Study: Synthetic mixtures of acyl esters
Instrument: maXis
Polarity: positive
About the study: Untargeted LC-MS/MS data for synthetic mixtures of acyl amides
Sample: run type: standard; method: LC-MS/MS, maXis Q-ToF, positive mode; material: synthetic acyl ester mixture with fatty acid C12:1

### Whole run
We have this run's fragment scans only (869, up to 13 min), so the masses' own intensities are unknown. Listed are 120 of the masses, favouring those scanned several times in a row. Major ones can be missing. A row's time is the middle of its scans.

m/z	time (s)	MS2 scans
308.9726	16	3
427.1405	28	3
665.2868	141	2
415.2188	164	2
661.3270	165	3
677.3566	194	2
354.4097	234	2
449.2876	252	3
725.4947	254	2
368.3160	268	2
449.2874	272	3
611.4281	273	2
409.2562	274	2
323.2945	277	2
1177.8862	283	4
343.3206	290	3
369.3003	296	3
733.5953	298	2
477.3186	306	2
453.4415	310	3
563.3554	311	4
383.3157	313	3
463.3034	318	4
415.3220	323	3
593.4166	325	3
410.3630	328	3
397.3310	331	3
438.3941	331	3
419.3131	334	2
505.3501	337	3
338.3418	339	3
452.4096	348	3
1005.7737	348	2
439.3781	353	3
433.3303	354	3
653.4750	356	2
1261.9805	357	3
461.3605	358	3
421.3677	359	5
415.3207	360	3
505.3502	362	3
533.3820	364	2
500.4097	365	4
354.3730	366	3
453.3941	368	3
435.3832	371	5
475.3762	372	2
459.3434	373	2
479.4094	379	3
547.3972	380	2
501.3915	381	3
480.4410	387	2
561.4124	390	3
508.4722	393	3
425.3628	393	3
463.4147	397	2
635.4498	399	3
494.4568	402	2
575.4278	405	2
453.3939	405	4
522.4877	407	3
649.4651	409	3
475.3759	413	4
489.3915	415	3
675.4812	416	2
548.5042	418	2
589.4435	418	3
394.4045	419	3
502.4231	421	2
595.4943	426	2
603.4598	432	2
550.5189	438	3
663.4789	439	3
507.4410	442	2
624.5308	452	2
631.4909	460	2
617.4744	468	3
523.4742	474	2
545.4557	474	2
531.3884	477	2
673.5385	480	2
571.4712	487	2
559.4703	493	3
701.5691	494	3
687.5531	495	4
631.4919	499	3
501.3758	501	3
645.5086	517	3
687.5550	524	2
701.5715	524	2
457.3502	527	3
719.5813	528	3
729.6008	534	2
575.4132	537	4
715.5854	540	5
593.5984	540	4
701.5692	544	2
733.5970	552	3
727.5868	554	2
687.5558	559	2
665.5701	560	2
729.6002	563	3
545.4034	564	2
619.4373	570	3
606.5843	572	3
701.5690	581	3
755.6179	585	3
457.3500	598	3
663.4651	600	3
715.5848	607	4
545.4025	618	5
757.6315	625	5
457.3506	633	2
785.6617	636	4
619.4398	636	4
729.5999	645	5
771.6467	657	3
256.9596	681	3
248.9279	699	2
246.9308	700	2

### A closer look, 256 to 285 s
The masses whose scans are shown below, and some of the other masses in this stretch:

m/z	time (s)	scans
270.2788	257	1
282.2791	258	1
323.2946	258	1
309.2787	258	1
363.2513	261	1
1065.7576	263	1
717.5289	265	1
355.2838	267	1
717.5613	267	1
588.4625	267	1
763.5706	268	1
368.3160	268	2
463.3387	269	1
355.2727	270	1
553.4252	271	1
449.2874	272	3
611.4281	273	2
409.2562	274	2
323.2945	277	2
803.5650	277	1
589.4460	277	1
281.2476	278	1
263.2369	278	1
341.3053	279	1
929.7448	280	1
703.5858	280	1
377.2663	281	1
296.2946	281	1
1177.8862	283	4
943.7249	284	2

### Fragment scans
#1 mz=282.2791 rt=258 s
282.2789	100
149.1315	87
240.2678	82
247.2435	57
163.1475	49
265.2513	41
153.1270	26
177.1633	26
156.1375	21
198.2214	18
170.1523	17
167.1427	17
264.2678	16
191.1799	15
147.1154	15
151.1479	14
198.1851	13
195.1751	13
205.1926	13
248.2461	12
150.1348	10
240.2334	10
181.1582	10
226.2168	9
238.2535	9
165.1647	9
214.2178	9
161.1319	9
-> C18H36NO+; most likely C18H35NO as [M+H]+. No structure assigned. (p = 0.92).
Peaks: 147.1154 = C11H15+; 149.1315 = C11H17+; 151.1479 = C11H19+; 153.1270 = C10H17O+; 156.1375 = C9H18NO+; 167.1427 = C11H19O+; 181.1582 = C12H21O+; 198.1851 = C12H24NO+ (loss of C6H12); 198.2214 = C13H28N+ (loss of C5H8O); 240.2678 = C16H34N+ (loss of C2H2O); 264.2678 = C18H34N+ (loss of H2O); 265.2513 = C18H33O+ (loss of NH3); 282.2789 = C18H36NO+ precursor

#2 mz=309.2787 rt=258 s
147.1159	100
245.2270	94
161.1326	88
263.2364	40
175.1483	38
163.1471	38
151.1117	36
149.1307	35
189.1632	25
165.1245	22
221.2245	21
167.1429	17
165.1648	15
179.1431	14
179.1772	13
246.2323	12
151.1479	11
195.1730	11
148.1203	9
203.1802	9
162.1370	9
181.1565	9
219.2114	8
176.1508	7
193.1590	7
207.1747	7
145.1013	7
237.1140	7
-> Tentatively the lipid FA 18:2 ethyl ester (C20H36O2, [M+H]+). (p = 0.60).
Peaks: 145.1013 = C11H13+; 147.1159 = C11H15+; 151.1117 = C10H15O+; 151.1479 = C11H19+; 161.1326 = C12H17+; 163.1471 = C12H19+; 167.1429 = C11H19O+; 179.1431 = C12H19O+; 195.1730 = C13H23O+; 263.2364 = C18H31O+ (loss of C2H6O)

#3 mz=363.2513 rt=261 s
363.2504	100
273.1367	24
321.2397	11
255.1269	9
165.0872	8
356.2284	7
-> The ion is C20H36NaO4+. This ion alone may not settle the call.

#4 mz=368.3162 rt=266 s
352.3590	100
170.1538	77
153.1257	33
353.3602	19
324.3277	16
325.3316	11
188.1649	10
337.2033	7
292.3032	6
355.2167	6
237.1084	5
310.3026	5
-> Tentative composition C22H42NO3+. This ion alone may not settle the call. Much of the strong signal is not assigned to this ion.

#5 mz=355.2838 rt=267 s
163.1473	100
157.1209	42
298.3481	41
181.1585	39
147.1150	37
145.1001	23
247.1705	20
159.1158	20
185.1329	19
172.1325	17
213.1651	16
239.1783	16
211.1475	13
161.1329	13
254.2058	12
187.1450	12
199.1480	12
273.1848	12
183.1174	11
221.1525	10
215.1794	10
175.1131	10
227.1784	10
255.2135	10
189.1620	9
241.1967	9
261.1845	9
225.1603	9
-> Likely 3-[(Z)-dodec-5-enoyl]oxynonanoic acid, CCCCCCC=CCCCC(=O)OC(CCCCCC)CC(=O)O or a close isomer (C21H38O4, [M+H]+). (p = 0.71). Likely class: Fatty Acyls.
Peaks: 145.1001 = C11H13+; 157.1209 = C9H17O2+; 159.1158 = C12H15+; 161.1329 = C12H17+; 163.1473 = C12H19+; 181.1585 = C12H21O+; 239.1783 = C18H23+

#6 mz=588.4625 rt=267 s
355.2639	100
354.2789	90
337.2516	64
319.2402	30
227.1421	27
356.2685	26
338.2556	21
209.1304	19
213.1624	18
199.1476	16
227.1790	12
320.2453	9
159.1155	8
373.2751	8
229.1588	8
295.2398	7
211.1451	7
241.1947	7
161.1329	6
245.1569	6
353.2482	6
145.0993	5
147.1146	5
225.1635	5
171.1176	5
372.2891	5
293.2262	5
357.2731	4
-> The ion is C36H62NO5+.

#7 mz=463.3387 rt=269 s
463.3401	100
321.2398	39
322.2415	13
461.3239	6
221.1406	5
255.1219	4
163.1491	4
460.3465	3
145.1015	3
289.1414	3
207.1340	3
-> Tentative composition C26H48NaO5+. This scan alone may not settle the call. (p = 0.78).
Peaks: 145.1015 = C11H13+; 207.1340 = C11H20NaO2+; 321.2398 = C18H34NaO3+; 463.3401 = C26H48NaO5+ precursor

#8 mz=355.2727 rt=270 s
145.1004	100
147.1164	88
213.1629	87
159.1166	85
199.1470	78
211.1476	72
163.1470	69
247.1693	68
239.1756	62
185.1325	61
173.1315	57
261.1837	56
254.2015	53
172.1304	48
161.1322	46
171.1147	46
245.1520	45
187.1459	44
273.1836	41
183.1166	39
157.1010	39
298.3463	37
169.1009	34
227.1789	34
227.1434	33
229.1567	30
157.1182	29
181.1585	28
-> Small ions: 173.1315 C13H17+, 169.1009 C13H13+, 163.1470 C12H19+, 161.1322 C12H17+, 159.1166 C12H15+, 157.1010 C12H13+, 147.1164 C11H15+, 145.1004 C11H13+.

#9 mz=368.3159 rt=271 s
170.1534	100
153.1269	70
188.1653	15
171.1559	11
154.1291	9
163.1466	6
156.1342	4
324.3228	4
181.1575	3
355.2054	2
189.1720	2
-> The ion is C22H42NO3+. (p = 0.97).
Peaks: 153.1269 = C10H17O+; 163.1466 = C12H19+; 170.1534 = C10H20NO+

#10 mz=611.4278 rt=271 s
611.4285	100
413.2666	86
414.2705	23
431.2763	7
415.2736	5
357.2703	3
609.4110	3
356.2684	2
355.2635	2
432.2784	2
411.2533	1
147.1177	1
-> [M+Na]+ of C36H60O6; a weak lead is C=CCCCCCCCCCC(=O)OC1CCC2(C)C(C1)CC(O)C1C2CC(O)C2(C)C(C(C)CCC(=O)O)CCC12 or something close to it. (p = 0.53). Likely class: Steroids and steroid derivatives.
Peaks: 413.2666 = C26H37O4+; 611.4285 = C36H60NaO6+ precursor

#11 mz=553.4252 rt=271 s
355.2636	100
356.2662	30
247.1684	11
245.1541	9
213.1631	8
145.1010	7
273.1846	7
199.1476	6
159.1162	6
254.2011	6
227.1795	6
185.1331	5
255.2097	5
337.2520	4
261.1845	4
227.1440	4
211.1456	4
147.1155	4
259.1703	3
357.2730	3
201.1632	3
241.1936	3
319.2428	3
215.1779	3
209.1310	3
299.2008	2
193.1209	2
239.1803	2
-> Tentative composition C36H57O4+.

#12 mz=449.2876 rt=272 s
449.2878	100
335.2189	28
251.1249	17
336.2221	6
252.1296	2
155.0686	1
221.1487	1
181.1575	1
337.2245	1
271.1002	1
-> Tentative composition C24H42NaO6+. (p = 0.70).
Peaks: 251.1249 = C12H20NaO4+; 335.2189 = C18H32NaO4+; 449.2878 = C24H42NaO6+ precursor

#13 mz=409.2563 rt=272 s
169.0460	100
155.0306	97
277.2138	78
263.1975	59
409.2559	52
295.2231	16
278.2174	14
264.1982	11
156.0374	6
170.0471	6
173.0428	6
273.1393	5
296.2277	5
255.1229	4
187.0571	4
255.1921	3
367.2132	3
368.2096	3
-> Tentative composition C21H38NaO6+. (p = 0.58).
Possible structures for C21H38O6 [M+Na]+ (probability): CryptoMeridiol 11-rhaMnoside, CC1OC(OC(C)(C)C2CCC3(C)CCCC(C)(O)C3C2)C(O)C(O)C1O (0.08); other (0.92)
Peaks: 155.0306 = C5H8NaO4+; 169.0460 = C6H10NaO4+; 173.0428 = C7H9O5+; 263.1975 = C15H28NaO2+; 277.2138 = C16H30NaO2+; 295.2231 = C16H32NaO3+; 409.2559 = C21H38NaO6+ precursor

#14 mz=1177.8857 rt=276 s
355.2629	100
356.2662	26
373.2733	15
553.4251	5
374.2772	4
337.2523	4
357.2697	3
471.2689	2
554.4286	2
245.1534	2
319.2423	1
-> [2M+H]+ of C36H60O6; a weak lead is C=CCCCCCCCCCC(=O)OC1CCC2(C)C(C1)CC(O)C1C2CC(O)C2(C)C(C(C)CCC(=O)O)CCC12 or something close to it. (p = 0.67). Likely class: Steroids and steroid derivatives. This ion alone may not settle the call.
Peaks: 355.2629 = C24H35O2+; 373.2733 = C24H37O3+

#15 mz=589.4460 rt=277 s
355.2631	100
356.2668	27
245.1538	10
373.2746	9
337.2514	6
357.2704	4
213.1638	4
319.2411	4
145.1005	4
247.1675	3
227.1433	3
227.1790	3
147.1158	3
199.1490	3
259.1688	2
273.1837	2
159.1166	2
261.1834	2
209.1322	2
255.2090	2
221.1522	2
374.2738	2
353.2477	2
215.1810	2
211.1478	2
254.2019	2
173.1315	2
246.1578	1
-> Comes out with scan 10, and together they fit one molecule, C36H60O6, as [M+Na]+ there and [M+H]+ here. So this ion is probably C36H61O6+.
Peaks: 145.1005 = C11H13+; 147.1158 = C11H15+; 159.1166 = C12H15+; 173.1315 = C13H17+; 209.1322 = C16H17+; 211.1478 = C16H19+; 213.1638 = C16H21+; 221.1522 = C14H21O2+; 227.1790 = C17H23+; 245.1538 = C16H21O2+; 247.1675 = C16H23O2+; 255.2090 = C19H27+; 259.1688 = C17H23O2+; 261.1834 = C17H25O2+; 273.1837 = C18H25O2+; 319.2411 = C24H31+; 355.2631 = C24H35O2+

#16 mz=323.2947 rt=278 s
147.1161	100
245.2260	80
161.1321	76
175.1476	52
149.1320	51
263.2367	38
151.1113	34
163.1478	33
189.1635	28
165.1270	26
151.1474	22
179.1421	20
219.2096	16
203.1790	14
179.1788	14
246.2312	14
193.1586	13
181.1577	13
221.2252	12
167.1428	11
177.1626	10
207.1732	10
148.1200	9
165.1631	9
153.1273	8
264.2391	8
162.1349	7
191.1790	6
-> Tentatively the lipid FA 18:2 ester of isopropanol (C21H38O2, [M+H]+). (p = 0.63).
Peaks: 147.1161 = C11H15+; 149.1320 = C11H17+; 151.1113 = C10H15O+; 151.1474 = C11H19+; 153.1273 = C10H17O+; 161.1321 = C12H17+; 163.1478 = C12H19+; 165.1270 = C11H17O+; 165.1631 = C12H21+; 167.1428 = C11H19O+; 175.1476 = C13H19+; 177.1626 = C13H21+; 179.1421 = C12H19O+; 179.1788 = C13H23+; 181.1577 = C12H21O+; 191.1790 = C14H23+; 193.1586 = C13H21O+; 207.1732 = C14H23O+; 219.2096 = C16H27+; 221.2252 = C16H29+; 245.2260 = C18H29+; 263.2367 = C18H31O+ (loss of C3H8O)

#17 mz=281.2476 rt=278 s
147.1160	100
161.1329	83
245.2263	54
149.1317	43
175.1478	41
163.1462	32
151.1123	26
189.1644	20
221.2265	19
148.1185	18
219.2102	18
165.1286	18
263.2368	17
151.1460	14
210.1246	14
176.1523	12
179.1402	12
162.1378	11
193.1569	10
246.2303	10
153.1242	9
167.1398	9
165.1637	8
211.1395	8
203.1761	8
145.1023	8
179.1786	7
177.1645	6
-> Tentative composition C18H33O2+. May be an in-source fragment.

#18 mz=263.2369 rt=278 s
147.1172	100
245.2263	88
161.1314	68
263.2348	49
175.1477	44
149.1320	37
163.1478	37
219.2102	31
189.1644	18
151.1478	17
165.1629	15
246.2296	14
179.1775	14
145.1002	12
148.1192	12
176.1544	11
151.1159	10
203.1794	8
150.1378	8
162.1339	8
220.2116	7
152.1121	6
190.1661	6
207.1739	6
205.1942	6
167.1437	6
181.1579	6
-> The ion is C18H31O+. May be an in-source fragment. (p = 1.00).
Peaks: 147.1172 = C11H15+; 149.1320 = C11H17+; 151.1478 = C11H19+; 161.1314 = C12H17+; 163.1478 = C12H19+; 165.1629 = C12H21+ (loss of C6H10O); 175.1477 = C13H19+ (loss of C5H12O); 176.1544 = C13H20+•; 181.1579 = C12H21O+ (loss of C6H10); 203.1794 = C15H23+ (loss of C3H8O); 205.1942 = C15H25+ (loss of C3H6O); 207.1739 = C14H23O+ (loss of C4H8); 219.2102 = C16H27+ (loss of C2H4O); 245.2263 = C18H29+ (loss of H2O); 263.2348 = C18H31O+ precursor

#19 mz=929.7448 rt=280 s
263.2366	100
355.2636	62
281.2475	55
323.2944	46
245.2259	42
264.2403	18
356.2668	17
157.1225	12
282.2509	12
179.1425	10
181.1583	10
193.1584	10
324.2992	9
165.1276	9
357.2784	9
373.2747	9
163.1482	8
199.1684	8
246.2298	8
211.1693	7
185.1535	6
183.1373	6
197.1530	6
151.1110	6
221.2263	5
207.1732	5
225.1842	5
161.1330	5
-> Small ions: 163.1482 C12H19+, 151.1110 C10H15O+.

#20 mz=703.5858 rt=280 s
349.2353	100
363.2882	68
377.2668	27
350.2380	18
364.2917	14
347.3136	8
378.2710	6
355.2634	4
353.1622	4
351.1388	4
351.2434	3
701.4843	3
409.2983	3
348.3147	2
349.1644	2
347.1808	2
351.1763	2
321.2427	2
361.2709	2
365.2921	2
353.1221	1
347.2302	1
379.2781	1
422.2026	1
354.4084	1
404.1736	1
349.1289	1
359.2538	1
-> The ion is C44H79O6+. (p = 0.96).
Peaks: 347.3136 = C20H43O4+; 349.2353 = C21H33O4+; 363.2882 = C23H39O3+; 377.2668 = C23H37O4+

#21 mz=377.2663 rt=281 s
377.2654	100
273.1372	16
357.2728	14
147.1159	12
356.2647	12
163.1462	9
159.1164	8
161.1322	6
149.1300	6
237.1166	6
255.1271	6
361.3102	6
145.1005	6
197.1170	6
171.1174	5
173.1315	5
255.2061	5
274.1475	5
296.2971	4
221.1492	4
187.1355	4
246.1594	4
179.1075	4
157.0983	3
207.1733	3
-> Small ions: 173.1315 C13H17+, 161.1322 C12H17+, 159.1164 C12H15+, 147.1159 C11H15+, 145.1005 C11H13+.

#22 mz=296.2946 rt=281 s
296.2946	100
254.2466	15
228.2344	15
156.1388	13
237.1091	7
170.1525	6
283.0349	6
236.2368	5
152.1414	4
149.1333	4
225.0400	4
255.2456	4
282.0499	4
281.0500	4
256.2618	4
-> C19H38NO+; most likely C19H37NO as [M+H]+. No structure assigned.

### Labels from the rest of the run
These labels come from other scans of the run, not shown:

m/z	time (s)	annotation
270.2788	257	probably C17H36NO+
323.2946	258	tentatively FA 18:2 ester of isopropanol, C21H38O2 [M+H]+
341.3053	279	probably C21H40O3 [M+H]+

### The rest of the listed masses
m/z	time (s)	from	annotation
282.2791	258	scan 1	probably C18H35NO [M+H]+
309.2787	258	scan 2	tentatively FA 18:2 ethyl ester, C20H36O2 [M+H]+
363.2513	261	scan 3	probably C20H36NaO4+
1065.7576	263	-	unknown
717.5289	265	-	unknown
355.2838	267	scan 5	likely 3-[(Z)-dodec-5-enoyl]oxynonanoic acid or an isomer, C21H38O4 [M+H]+
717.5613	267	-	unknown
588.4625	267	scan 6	probably C36H62NO5+
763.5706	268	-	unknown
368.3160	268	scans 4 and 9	tentatively C22H42NO3+ (the spectrum may be mixed)
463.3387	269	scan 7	tentatively C26H48NaO5+
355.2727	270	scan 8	unknown
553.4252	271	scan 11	tentatively C36H57O4+
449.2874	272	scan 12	tentatively C24H42NaO6+
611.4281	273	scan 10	tentatively C=CCCCCCCCCCC(=O)OC1CCC2(C)C(C1)CC(O)C1C2CC(O)C2(C)C(C(C)CCC(=O)O)CCC12 or an isomer, C36H60O6 [M+Na]+
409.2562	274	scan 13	tentatively C21H38NaO6+
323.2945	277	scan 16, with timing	tentatively FA 18:2 ester of isopropanol, C21H38O2 [M+H]+, though it may just be [M+H-H2O]+ of the molecule that gives 341.3053 (C21H40O3)
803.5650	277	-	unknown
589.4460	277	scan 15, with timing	probably [M+H]+ of the molecule that gives 611.4281 (C36H60O6)
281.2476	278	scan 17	tentatively C18H33O2+
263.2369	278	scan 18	C18H31O+
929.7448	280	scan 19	unknown
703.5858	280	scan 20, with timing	C44H79O6+, though it may just be [2M+Na]+ of the molecule that gives 341.3053 (C21H40O3)
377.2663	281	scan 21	unknown
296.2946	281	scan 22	probably C19H37NO [M+H]+
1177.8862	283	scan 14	tentatively C=CCCCCCCCCCC(=O)OC1CCC2(C)C(C1)CC(O)C1C2CC(O)C2(C)C(C(C)CCC(=O)O)CCC12 or an isomer, C36H60O6 [2M+H]+
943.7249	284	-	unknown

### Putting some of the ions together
- At 273 s, 2 masses probably come from one molecule, tentatively C=CCCCCCCCCCC(=O)OC1CCC2(C)C(C1)CC(O)C1C2CC(O)C2(C)C(C(C)CCC(=O)O)CCC12 or an isomer (C36H60O6): 611.4281 [M+Na]+ and 589.4460 [M+H]+.